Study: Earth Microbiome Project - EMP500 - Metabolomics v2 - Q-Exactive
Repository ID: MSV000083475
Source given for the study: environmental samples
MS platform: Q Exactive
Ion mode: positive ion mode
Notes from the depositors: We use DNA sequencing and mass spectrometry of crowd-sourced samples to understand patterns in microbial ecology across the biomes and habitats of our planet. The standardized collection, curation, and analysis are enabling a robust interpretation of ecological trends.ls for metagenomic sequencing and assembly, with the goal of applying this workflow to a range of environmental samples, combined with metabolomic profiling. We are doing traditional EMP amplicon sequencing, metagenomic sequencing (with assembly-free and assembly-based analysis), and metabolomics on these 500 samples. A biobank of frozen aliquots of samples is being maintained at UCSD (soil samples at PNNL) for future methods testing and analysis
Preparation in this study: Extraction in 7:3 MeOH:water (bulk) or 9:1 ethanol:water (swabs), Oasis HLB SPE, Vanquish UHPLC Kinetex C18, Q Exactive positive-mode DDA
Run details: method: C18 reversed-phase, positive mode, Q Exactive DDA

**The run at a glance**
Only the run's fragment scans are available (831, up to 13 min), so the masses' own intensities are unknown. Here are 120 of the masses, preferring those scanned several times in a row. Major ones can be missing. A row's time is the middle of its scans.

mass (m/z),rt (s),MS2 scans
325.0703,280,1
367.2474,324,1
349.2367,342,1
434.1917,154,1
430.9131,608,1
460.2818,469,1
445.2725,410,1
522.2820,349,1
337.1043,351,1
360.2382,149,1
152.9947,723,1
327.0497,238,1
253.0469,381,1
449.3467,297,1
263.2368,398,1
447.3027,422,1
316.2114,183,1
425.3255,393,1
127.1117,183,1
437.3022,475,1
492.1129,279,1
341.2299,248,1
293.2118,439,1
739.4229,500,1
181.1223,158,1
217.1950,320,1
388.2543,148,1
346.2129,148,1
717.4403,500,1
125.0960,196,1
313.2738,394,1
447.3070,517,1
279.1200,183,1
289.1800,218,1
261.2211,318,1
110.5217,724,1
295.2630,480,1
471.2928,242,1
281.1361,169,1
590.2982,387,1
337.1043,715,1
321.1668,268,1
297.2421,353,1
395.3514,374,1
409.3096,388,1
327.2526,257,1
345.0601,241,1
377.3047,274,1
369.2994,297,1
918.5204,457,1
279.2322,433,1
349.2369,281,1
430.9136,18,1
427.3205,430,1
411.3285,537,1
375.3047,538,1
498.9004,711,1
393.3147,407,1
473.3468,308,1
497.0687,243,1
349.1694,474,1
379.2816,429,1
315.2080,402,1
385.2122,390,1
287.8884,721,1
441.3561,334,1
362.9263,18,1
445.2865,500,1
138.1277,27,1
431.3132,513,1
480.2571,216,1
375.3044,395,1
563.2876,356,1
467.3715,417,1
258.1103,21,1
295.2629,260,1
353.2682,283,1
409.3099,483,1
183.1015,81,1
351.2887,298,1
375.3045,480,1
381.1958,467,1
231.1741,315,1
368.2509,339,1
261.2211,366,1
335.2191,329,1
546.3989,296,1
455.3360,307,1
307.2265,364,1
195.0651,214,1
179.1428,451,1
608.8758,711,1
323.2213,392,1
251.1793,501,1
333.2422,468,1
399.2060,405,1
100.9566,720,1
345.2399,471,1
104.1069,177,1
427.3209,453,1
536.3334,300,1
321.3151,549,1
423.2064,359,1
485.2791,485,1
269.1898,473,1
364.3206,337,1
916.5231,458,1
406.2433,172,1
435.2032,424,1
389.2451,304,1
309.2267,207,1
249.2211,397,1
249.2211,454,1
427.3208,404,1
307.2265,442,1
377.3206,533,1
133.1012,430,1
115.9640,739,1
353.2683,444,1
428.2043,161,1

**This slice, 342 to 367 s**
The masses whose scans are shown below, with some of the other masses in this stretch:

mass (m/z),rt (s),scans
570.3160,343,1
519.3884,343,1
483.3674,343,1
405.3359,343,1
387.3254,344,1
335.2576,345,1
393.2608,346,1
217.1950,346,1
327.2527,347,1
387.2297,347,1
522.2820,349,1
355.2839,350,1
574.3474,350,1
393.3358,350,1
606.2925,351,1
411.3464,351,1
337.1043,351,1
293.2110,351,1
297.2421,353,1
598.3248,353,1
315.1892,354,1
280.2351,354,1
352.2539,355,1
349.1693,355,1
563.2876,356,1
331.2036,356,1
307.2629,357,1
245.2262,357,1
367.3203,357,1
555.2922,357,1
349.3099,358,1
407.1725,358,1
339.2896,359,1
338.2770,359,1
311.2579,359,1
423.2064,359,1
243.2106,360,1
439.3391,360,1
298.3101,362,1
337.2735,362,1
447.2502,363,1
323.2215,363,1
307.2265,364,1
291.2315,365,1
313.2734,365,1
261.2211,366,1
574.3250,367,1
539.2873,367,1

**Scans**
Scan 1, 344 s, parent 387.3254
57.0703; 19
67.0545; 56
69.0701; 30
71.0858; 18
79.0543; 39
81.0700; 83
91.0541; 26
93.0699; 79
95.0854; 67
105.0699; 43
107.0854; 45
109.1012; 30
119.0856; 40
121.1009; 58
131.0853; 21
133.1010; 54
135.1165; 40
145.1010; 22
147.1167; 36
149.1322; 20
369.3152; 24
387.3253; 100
Ion formula C26H43O2+; adduct and structure open. Estimated probability 0.99.
Fragment ions:
57.0703 = C4H9+
67.0545 = C5H7+
69.0701 = C5H9+
71.0858 = C5H11+
79.0543 = C6H7+
81.0700 = C6H9+
91.0541 = C7H7+
93.0699 = C7H9+
95.0854 = C7H11+
105.0699 = C8H9+
107.0854 = C8H11+
109.1012 = C8H13+
119.0856 = C9H11+
131.0853 = C10H11+
369.3152 = C26H41O+ loss of H2O
387.3253 = C26H43O2+ (precursor)

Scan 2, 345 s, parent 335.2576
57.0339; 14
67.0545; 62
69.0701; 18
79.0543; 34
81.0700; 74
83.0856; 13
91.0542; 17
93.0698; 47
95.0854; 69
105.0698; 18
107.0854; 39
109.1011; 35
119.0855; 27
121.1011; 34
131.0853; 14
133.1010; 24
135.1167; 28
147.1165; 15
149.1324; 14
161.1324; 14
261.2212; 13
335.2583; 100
Ion formula C21H35O3+; adduct and structure open. Estimated probability 1.00.
Fragment ions:
57.0339 = C3H5O+
67.0545 = C5H7+
69.0701 = C5H9+
79.0543 = C6H7+
81.0700 = C6H9+
83.0856 = C6H11+
91.0542 = C7H7+
93.0698 = C7H9+
95.0854 = C7H11+
105.0698 = C8H9+
107.0854 = C8H11+
109.1011 = C8H13+
119.0855 = C9H11+
131.0853 = C10H11+
161.1324 = C12H17+ loss of C9H18O3
261.2212 = C18H29O+ loss of C3H6O2
335.2583 = C21H35O3+ (precursor)

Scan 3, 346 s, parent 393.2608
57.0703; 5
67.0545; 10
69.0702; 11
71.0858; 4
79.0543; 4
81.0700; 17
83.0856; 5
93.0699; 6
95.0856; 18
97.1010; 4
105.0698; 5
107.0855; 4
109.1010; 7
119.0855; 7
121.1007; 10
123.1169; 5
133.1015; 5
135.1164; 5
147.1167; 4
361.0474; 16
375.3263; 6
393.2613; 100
Ion formula probably C21H38NaO5+. This ion alone may not settle the call. Estimated probability 0.54.
Fragment ions:
57.0703 = C4H9+
67.0545 = C5H7+
69.0702 = C5H9+
71.0858 = C5H11+
79.0543 = C6H7+
81.0700 = C6H9+
83.0856 = C6H11+
93.0699 = C7H9+
95.0856 = C7H11+
97.1010 = C7H13+
105.0698 = C8H9+
107.0855 = C8H11+
109.1010 = C8H13+
119.0855 = C9H11+
393.2613 = C21H38NaO5+ (precursor)

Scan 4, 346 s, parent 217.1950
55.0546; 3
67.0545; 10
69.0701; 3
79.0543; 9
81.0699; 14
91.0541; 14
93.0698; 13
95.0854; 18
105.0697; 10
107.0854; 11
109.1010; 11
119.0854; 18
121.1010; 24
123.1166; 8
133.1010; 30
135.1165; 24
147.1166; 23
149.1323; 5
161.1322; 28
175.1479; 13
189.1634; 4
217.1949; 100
Ion formula C16H25+; adduct and structure open. Estimated probability 1.00.
Fragment ions:
55.0546 = C4H7+ loss of C12H18
67.0545 = C5H7+ loss of C11H18
69.0701 = C5H9+ loss of C11H16
79.0543 = C6H7+ loss of C10H18
81.0699 = C6H9+ loss of C10H16
91.0541 = C7H7+ loss of C9H18
93.0698 = C7H9+ loss of C9H16
95.0854 = C7H11+ loss of C9H14
105.0697 = C8H9+ loss of C8H16
107.0854 = C8H11+ loss of C8H14
109.1010 = C8H13+ loss of C8H12
119.0854 = C9H11+ loss of C7H14
161.1322 = C12H17+ loss of C4H8
175.1479 = C13H19+ loss of C3H6
189.1634 = C14H21+ loss of C2H4
217.1949 = C16H25+ (precursor)

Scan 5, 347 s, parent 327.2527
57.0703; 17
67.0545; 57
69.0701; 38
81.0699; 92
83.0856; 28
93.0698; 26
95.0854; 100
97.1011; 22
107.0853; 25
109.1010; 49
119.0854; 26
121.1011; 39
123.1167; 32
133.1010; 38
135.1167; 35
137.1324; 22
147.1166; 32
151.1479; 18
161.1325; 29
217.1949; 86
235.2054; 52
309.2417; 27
A weak lead: MG 16:2, C19H34O4, [M+H]+. Estimated probability 0.68.
Fragment ions:
57.0703 = C4H9+
67.0545 = C5H7+
69.0701 = C5H9+
81.0699 = C6H9+
83.0856 = C6H11+
93.0698 = C7H9+
95.0854 = C7H11+
97.1011 = C7H13+
107.0853 = C8H11+
109.1010 = C8H13+
119.0854 = C9H11+
137.1324 = C10H17+ loss of C9H18O4
151.1479 = C11H19+ loss of C8H16O4
161.1325 = C12H17+
217.1949 = C16H25+
235.2054 = C16H27O+ loss of C3H8O3
309.2417 = C19H33O3+ loss of H2O

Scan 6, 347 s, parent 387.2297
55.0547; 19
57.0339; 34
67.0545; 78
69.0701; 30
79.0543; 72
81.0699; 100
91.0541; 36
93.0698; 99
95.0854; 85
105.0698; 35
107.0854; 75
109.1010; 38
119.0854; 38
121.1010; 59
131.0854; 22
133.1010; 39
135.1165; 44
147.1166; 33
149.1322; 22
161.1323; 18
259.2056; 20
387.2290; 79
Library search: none. Tentative formulas, best first: C20H36O5P+ 0.11. By mass alone: 161.1323 C12H17+, 131.0854 C10H11+, 119.0854 C9H11+, 109.1010 C8H13+, 107.0854 C8H11+, 105.0698 C8H9+, 95.0854 C7H11+, 93.0698 C7H9+, 91.0541 C7H7+, 81.0699 C6H9+, 79.0543 C6H7+, 69.0701 C5H9+, 67.0545 C5H7+, 57.0339 C3H5O+, 55.0547 C4H7+.

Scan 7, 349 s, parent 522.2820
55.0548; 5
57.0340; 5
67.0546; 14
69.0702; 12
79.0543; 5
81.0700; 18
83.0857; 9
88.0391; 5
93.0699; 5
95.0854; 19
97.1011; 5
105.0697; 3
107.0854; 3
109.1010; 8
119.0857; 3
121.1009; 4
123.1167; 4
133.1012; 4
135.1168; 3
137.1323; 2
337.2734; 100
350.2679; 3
Ion formula C24H45NO9P+; adduct and structure open. Estimated probability 0.99.
Fragment ions:
55.0548 = C4H7+
57.0340 = C3H5O+
67.0546 = C5H7+
69.0702 = C5H9+
79.0543 = C6H7+
81.0700 = C6H9+
83.0857 = C6H11+
88.0391 = C3H6NO2+
93.0699 = C7H9+
95.0854 = C7H11+
97.1011 = C7H13+
109.1010 = C8H13+
337.2734 = C21H37O3+ loss of C3H8NO6P

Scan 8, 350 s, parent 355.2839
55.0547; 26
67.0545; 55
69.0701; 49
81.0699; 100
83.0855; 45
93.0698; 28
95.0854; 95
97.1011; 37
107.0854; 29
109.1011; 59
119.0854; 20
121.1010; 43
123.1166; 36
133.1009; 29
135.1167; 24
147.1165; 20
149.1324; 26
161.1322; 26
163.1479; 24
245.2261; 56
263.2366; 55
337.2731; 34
C21H39O4+; most likely C21H38O4 as [M+H]+. No structure assigned. Estimated probability 0.97.
Fragment ions:
55.0547 = C4H7+
67.0545 = C5H7+
69.0701 = C5H9+
81.0699 = C6H9+
83.0855 = C6H11+
93.0698 = C7H9+
95.0854 = C7H11+
97.1011 = C7H13+
107.0854 = C8H11+
109.1011 = C8H13+
119.0854 = C9H11+
161.1322 = C12H17+
163.1479 = C12H19+ loss of C9H20O4
245.2261 = C18H29+
263.2366 = C18H31O+ loss of C3H8O3
337.2731 = C21H37O3+ loss of H2O

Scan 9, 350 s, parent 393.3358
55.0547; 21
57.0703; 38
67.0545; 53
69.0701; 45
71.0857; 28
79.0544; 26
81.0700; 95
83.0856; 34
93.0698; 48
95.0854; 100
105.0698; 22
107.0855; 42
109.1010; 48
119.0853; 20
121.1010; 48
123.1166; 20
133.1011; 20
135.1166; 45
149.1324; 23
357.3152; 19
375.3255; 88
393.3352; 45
Ion formula C25H45O3+; adduct and structure open. Estimated probability 1.00.
Fragment ions:
55.0547 = C4H7+
57.0703 = C4H9+
67.0545 = C5H7+
69.0701 = C5H9+
71.0857 = C5H11+
79.0544 = C6H7+
81.0700 = C6H9+
83.0856 = C6H11+
93.0698 = C7H9+
95.0854 = C7H11+
105.0698 = C8H9+
107.0855 = C8H11+
109.1010 = C8H13+
119.0853 = C9H11+
357.3152 = C25H41O+ loss of 2 H2O
375.3255 = C25H43O2+ loss of H2O
393.3352 = C25H45O3+ (precursor)

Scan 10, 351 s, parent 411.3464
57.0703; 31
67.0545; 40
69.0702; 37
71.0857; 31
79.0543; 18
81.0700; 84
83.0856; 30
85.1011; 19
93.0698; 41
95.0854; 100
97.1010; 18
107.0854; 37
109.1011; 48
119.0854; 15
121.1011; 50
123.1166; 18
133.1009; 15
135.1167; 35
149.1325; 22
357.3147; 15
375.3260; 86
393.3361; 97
Level 3: related to MG 24:1, with -C2H6 (-30.0470 Da). So [M+H]+ of C25H46O4. The formula is firmer than the structure.
Fragment ions:
57.0703 = C4H9+
67.0545 = C5H7+
69.0702 = C5H9+
71.0857 = C5H11+
79.0543 = C6H7+
81.0700 = C6H9+
83.0856 = C6H11+
85.1011 = C6H13+
93.0698 = C7H9+
95.0854 = C7H11+
97.1010 = C7H13+
107.0854 = C8H11+
109.1011 = C8H13+
119.0854 = C9H11+

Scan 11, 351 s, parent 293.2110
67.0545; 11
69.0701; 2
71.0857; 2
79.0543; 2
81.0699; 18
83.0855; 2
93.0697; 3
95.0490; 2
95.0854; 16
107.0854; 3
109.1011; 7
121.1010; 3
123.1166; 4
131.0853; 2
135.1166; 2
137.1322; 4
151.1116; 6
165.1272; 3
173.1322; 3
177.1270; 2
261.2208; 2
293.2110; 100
Ion formula C18H29O3+; adduct and structure open. Estimated probability 1.00.
Fragment ions:
67.0545 = C5H7+
69.0701 = C5H9+
71.0857 = C5H11+
79.0543 = C6H7+
81.0699 = C6H9+
83.0855 = C6H11+
93.0697 = C7H9+
95.0490 = C6H7O+ loss of C12H22O2
95.0854 = C7H11+ loss of C11H18O3
107.0854 = C8H11+ loss of C10H18O3
109.1011 = C8H13+ loss of C10H16O3
131.0853 = C10H11+ loss of C8H18O3
137.1322 = C10H17+ loss of C8H12O3
151.1116 = C10H15O+ loss of C8H14O2
165.1272 = C11H17O+ loss of C7H12O2
173.1322 = C13H17+ loss of C5H12O3
177.1270 = C12H17O+ loss of C6H12O2
293.2110 = C18H29O3+ (precursor)

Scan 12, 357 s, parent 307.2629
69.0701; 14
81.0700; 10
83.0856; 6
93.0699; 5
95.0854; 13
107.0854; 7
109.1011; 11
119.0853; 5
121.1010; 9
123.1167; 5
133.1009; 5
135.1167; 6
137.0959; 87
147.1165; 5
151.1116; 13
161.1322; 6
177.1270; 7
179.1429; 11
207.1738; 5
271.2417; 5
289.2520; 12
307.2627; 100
Ion formula C20H35O2+; adduct and structure open. Estimated probability 1.00.
Fragment ions:
69.0701 = C5H9+
81.0700 = C6H9+
83.0856 = C6H11+
93.0699 = C7H9+
95.0854 = C7H11+
107.0854 = C8H11+
109.1011 = C8H13+ loss of C12H22O2
119.0853 = C9H11+ loss of C11H24O2
137.0959 = C9H13O+ loss of C11H22O
151.1116 = C10H15O+ loss of C10H20O
161.1322 = C12H17+ loss of C8H18O2
177.1270 = C12H17O+ loss of C8H18O
179.1429 = C12H19O+ loss of C8H16O
207.1738 = C14H23O+ loss of C6H12O
271.2417 = C20H31+ loss of 2 H2O
289.2520 = C20H33O+ loss of H2O
307.2627 = C20H35O2+ (precursor)

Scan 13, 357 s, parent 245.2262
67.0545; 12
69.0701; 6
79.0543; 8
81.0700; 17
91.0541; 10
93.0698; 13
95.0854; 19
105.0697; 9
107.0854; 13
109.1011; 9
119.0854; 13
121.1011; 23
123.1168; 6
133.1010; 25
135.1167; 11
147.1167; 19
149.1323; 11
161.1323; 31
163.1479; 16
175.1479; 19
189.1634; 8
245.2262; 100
Ion formula C18H29+; adduct and structure open. Estimated probability 1.00.
Fragment ions:
67.0545 = C5H7+ loss of C13H22
69.0701 = C5H9+ loss of C13H20
79.0543 = C6H7+ loss of C12H22
81.0700 = C6H9+ loss of C12H20
91.0541 = C7H7+ loss of C11H22
93.0698 = C7H9+ loss of C11H20
95.0854 = C7H11+ loss of C11H18
105.0697 = C8H9+ loss of C10H20
107.0854 = C8H11+ loss of C10H18
109.1011 = C8H13+ loss of C10H16
119.0854 = C9H11+ loss of C9H18
161.1323 = C12H17+ loss of C6H12
163.1479 = C12H19+ loss of C6H10
175.1479 = C13H19+ loss of C5H10
189.1634 = C14H21+ loss of C4H8
245.2262 = C18H29+ (precursor)

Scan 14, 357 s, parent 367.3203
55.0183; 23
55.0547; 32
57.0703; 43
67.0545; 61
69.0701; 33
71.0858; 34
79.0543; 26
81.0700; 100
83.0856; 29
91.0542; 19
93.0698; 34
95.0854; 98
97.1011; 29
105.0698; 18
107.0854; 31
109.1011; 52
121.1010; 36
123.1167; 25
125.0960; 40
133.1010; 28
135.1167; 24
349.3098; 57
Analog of FA 22:1; mass difference +27.9949, +CO. So [M+H]+ of C23H42O3. Treat the relationship as a lead only.
Fragment ions:
55.0547 = C4H7+
57.0703 = C4H9+
67.0545 = C5H7+
69.0701 = C5H9+
71.0858 = C5H11+
79.0543 = C6H7+
81.0700 = C6H9+
83.0856 = C6H11+
93.0698 = C7H9+
95.0854 = C7H11+
97.1011 = C7H13+
107.0854 = C8H11+
109.1011 = C8H13+
125.0960 = C8H13O+
349.3098 = C23H41O2+ loss of H2O

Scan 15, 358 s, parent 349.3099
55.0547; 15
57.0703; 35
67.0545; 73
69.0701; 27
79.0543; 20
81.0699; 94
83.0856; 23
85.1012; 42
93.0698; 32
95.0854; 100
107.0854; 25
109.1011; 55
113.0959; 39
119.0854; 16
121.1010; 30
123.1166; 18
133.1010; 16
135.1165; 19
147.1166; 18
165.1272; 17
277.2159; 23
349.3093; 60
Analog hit: FA 20:2;O | [M+H-H2O]+ | delta +42.0470 | +C3H6. That gives C23H41O2+. Most simply C3H6 more (longer chain), position undetermined. The scaffold is a hypothesis.
Fragment ions:
55.0547 = C4H7+
57.0703 = C4H9+
67.0545 = C5H7+
69.0701 = C5H9+
79.0543 = C6H7+
81.0699 = C6H9+
83.0856 = C6H11+
85.1012 = C6H13+
93.0698 = C7H9+
95.0854 = C7H11+
107.0854 = C8H11+
109.1011 = C8H13+
113.0959 = C7H13O+
119.0854 = C9H11+
165.1272 = C11H17O+ loss of C12H24O
349.3093 = C23H41O2+ (precursor)

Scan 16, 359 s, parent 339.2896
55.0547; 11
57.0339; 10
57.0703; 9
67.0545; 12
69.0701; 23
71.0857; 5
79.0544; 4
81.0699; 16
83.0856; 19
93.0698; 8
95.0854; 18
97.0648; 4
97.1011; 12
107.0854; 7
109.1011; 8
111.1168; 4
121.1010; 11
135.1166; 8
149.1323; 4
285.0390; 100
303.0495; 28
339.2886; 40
Ion formula C21H39O3+; adduct and structure open.

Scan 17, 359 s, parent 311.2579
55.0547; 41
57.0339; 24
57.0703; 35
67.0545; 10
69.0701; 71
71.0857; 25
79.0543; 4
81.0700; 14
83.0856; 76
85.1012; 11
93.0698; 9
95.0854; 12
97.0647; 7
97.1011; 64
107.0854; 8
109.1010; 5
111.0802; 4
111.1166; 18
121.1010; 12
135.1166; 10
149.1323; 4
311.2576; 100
Ion formula C19H35O3+; adduct and structure open. Estimated probability 1.00. Class: Glycerolipids.
Fragment ions:
55.0547 = C4H7+
57.0339 = C3H5O+
57.0703 = C4H9+
67.0545 = C5H7+
69.0701 = C5H9+
71.0857 = C5H11+
79.0543 = C6H7+
81.0700 = C6H9+
83.0856 = C6H11+
85.1012 = C6H13+
93.0698 = C7H9+
95.0854 = C7H11+
97.0647 = C6H9O+
97.1011 = C7H13+
107.0854 = C8H11+
109.1010 = C8H13+
111.0802 = C7H11O+
111.1166 = C8H15+
311.2576 = C19H35O3+ (precursor)

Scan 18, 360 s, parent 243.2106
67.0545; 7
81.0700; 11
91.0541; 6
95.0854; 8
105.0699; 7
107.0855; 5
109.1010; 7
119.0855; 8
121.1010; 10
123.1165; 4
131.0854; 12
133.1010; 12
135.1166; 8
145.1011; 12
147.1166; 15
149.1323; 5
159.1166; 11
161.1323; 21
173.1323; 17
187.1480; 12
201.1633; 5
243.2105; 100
Ion formula C18H27+; adduct and structure open. Estimated probability 1.00.
Fragment ions:
67.0545 = C5H7+ loss of C13H20
81.0700 = C6H9+ loss of C12H18
91.0541 = C7H7+ loss of C11H20
95.0854 = C7H11+ loss of C11H16
105.0699 = C8H9+ loss of C10H18
107.0855 = C8H11+ loss of C10H16
109.1010 = C8H13+ loss of C10H14
119.0855 = C9H11+ loss of C9H16
131.0854 = C10H11+ loss of C8H16
159.1166 = C12H15+ loss of C6H12
161.1323 = C12H17+ loss of C6H10
173.1323 = C13H17+ loss of C5H10
187.1480 = C14H19+ loss of C4H8
201.1633 = C15H21+ loss of C3H6
243.2105 = C18H27+ (precursor)

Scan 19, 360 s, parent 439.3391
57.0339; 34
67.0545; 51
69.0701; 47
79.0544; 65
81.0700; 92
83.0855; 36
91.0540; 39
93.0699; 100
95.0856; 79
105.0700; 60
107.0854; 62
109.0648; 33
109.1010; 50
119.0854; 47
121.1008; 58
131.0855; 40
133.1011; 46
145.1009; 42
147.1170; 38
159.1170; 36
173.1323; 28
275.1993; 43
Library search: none. Tentative formulas, best first: C30H47S+ 0.40. By mass alone: 173.1323 C13H17+, 159.1170 C12H15+, 131.0855 C10H11+, 119.0854 C9H11+, 109.1010 C8H13+, 109.0648 C7H9O+, 107.0854 C8H11+, 105.0700 C8H9+, 95.0856 C7H11+, 93.0699 C7H9+, 91.0540 C7H7+, 83.0855 C6H11+, 81.0700 C6H9+, 79.0544 C6H7+, 69.0701 C5H9+, 67.0545 C5H7+, 57.0339 C3H5O+.

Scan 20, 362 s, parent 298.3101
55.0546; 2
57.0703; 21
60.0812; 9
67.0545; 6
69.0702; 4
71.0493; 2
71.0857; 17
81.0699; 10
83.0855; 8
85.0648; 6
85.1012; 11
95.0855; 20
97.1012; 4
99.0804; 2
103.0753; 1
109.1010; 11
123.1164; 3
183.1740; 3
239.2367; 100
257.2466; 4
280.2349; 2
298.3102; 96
C19H40NO+; most likely C19H40NO as [M]+. No structure assigned. Estimated probability 0.75.
Structure candidates for C19H40NO [M]+, most likely first:
CCCCCCCCCCCCC(=O)CCC[N+](C)(C)C (in silico), p=15%
trimethyl(5-oxohexadecyl)azanium, CCCCCCCCCCCC(=O)CCCC[N+](C)(C)C, p=5%
other, p=80%
Fragment ions:
57.0703 = C4H9+
60.0812 = C3H10N+
67.0545 = C5H7+
69.0702 = C5H9+
71.0857 = C5H11+
81.0699 = C6H9+
83.0855 = C6H11+
85.0648 = C5H9O+
85.1012 = C6H13+
95.0855 = C7H11+
109.1010 = C8H13+
239.2367 = C16H31O+ loss of C3H9N
298.3102 = C19H40NO+ (precursor)

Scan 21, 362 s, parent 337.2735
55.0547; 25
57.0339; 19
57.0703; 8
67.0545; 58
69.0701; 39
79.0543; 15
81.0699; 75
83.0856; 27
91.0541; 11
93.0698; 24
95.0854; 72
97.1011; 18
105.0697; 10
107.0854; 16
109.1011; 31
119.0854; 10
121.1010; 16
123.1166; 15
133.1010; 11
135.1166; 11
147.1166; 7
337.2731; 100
Ion formula C21H37O3+; adduct and structure open. Estimated probability 1.00.
Fragment ions:
55.0547 = C4H7+
57.0339 = C3H5O+
57.0703 = C4H9+
67.0545 = C5H7+
69.0701 = C5H9+
79.0543 = C6H7+
81.0699 = C6H9+
83.0856 = C6H11+
91.0541 = C7H7+
93.0698 = C7H9+
95.0854 = C7H11+
97.1011 = C7H13+
105.0697 = C8H9+
107.0854 = C8H11+
109.1011 = C8H13+
119.0854 = C9H11+
337.2731 = C21H37O3+ (precursor)

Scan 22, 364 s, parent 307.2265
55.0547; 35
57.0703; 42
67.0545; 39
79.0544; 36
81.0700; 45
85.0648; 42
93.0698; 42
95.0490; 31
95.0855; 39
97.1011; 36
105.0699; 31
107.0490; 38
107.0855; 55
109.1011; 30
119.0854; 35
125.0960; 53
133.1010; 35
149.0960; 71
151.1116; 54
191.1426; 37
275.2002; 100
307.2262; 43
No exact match. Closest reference: FA 18:3;O2 ([M+H-H2O]+ 293.2111), shifted by +14.0157 (+CH2). That gives C19H31O3+. Probably one more CH2 (methylated form or homolog); the site is not known. Treat the relationship as a lead only.
Fragment ions:
55.0547 = C4H7+
67.0545 = C5H7+
79.0544 = C6H7+
81.0700 = C6H9+
85.0648 = C5H9O+
93.0698 = C7H9+
95.0490 = C6H7O+
95.0855 = C7H11+
97.1011 = C7H13+
105.0699 = C8H9+
107.0490 = C7H7O+
107.0855 = C8H11+
109.1011 = C8H13+ loss of C11H18O3
119.0854 = C9H11+ loss of C10H20O3
125.0960 = C8H13O+ loss of C11H18O2
149.0960 = C10H13O+ loss of C9H18O2
151.1116 = C10H15O+ loss of C9H16O2
191.1426 = C13H19O+ loss of C6H12O2
275.2002 = C18H27O2+ loss of CH4O
307.2262 = C19H31O3+ (precursor)

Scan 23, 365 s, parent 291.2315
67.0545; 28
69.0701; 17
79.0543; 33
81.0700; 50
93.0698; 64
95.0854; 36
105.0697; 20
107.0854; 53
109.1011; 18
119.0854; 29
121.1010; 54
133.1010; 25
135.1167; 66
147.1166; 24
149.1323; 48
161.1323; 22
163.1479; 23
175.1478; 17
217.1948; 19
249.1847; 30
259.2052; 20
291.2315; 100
Ion formula C19H31O2+; adduct and structure open. Estimated probability 1.00.
Fragment ions:
67.0545 = C5H7+
69.0701 = C5H9+
79.0543 = C6H7+
81.0700 = C6H9+
93.0698 = C7H9+ loss of C12H22O2
95.0854 = C7H11+ loss of C12H20O2
105.0697 = C8H9+ loss of C11H22O2
107.0854 = C8H11+ loss of C11H20O2
109.1011 = C8H13+ loss of C11H18O2
119.0854 = C9H11+ loss of C10H20O2
161.1323 = C12H17+ loss of C7H14O2
163.1479 = C12H19+ loss of C7H12O2
175.1478 = C13H19+ loss of C6H12O2
217.1948 = C16H25+ loss of C3H6O2
249.1847 = C16H25O2+ loss of C3H6
259.2052 = C18H27O+ loss of CH4O
291.2315 = C19H31O2+ (precursor)

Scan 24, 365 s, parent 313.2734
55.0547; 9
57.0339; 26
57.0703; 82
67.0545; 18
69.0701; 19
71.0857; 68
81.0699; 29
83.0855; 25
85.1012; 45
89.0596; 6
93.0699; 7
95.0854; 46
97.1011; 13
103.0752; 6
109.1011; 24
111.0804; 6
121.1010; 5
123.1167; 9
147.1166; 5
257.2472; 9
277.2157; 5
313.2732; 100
Ion formula C19H37O3+; adduct and structure open. Estimated probability 1.00.
Fragment ions:
55.0547 = C4H7+
57.0339 = C3H5O+
57.0703 = C4H9+
67.0545 = C5H7+
69.0701 = C5H9+
71.0857 = C5H11+
81.0699 = C6H9+
83.0855 = C6H11+
85.1012 = C6H13+
93.0699 = C7H9+
95.0854 = C7H11+
97.1011 = C7H13+
103.0752 = C5H11O2+
109.1011 = C8H13+
111.0804 = C7H11O+
257.2472 = C16H33O2+ loss of C3H4O
313.2732 = C19H37O3+ (precursor)

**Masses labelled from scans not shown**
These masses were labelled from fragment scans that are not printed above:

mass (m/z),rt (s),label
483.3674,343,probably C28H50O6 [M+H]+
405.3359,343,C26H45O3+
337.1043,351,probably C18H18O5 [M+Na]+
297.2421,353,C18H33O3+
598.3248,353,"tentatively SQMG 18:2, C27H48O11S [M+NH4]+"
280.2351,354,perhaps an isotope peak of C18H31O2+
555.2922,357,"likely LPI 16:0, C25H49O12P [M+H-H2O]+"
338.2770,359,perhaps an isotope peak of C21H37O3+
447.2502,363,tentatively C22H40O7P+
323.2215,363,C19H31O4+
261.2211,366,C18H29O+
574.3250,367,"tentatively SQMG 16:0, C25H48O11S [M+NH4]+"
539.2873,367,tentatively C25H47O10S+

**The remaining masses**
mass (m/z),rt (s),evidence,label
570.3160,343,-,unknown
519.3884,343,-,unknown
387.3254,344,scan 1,C26H43O2+
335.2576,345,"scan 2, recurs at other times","C21H35O3+ (perhaps background, or a peak's tail)"
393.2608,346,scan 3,tentatively C21H38NaO5+
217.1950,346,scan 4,C16H25+
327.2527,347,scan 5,"tentatively MG 16:2, C19H34O4 [M+H]+"
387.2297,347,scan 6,unknown
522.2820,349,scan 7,C24H45NO9P+
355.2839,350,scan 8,probably C21H38O4 [M+H]+
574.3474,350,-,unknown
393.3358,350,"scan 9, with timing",probably [M+H-H2O]+ of the molecule that gives 411.3464 (C25H46O4)
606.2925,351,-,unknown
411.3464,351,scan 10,probably C25H46O4 [M+H]+
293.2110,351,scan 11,C18H29O3+
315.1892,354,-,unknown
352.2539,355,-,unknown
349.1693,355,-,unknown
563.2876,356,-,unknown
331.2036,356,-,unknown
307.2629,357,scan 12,C20H35O2+
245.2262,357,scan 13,C18H29+
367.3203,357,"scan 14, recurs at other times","probably C23H42O3 [M+H]+ (perhaps background, or a peak's tail)"
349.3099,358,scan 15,C23H41O2+
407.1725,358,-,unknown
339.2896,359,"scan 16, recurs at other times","probably C21H39O3+ (perhaps background, or a peak's tail)"
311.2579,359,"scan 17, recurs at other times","C19H35O3+ (perhaps background, or a peak's tail)"
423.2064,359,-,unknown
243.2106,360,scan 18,C18H27+
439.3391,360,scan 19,unknown
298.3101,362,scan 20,probably C19H40NO [M]+
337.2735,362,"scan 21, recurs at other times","C21H37O3+ (perhaps background, or a peak's tail)"
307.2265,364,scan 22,C19H31O3+
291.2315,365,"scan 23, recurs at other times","C19H31O2+ (perhaps background, or a peak's tail)"
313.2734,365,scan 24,C19H37O3+

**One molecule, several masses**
- At 351 s, 2 masses probably come from one molecule, C25H46O4: 411.3464 [M+H]+ and 393.3358 [M+H-H2O]+.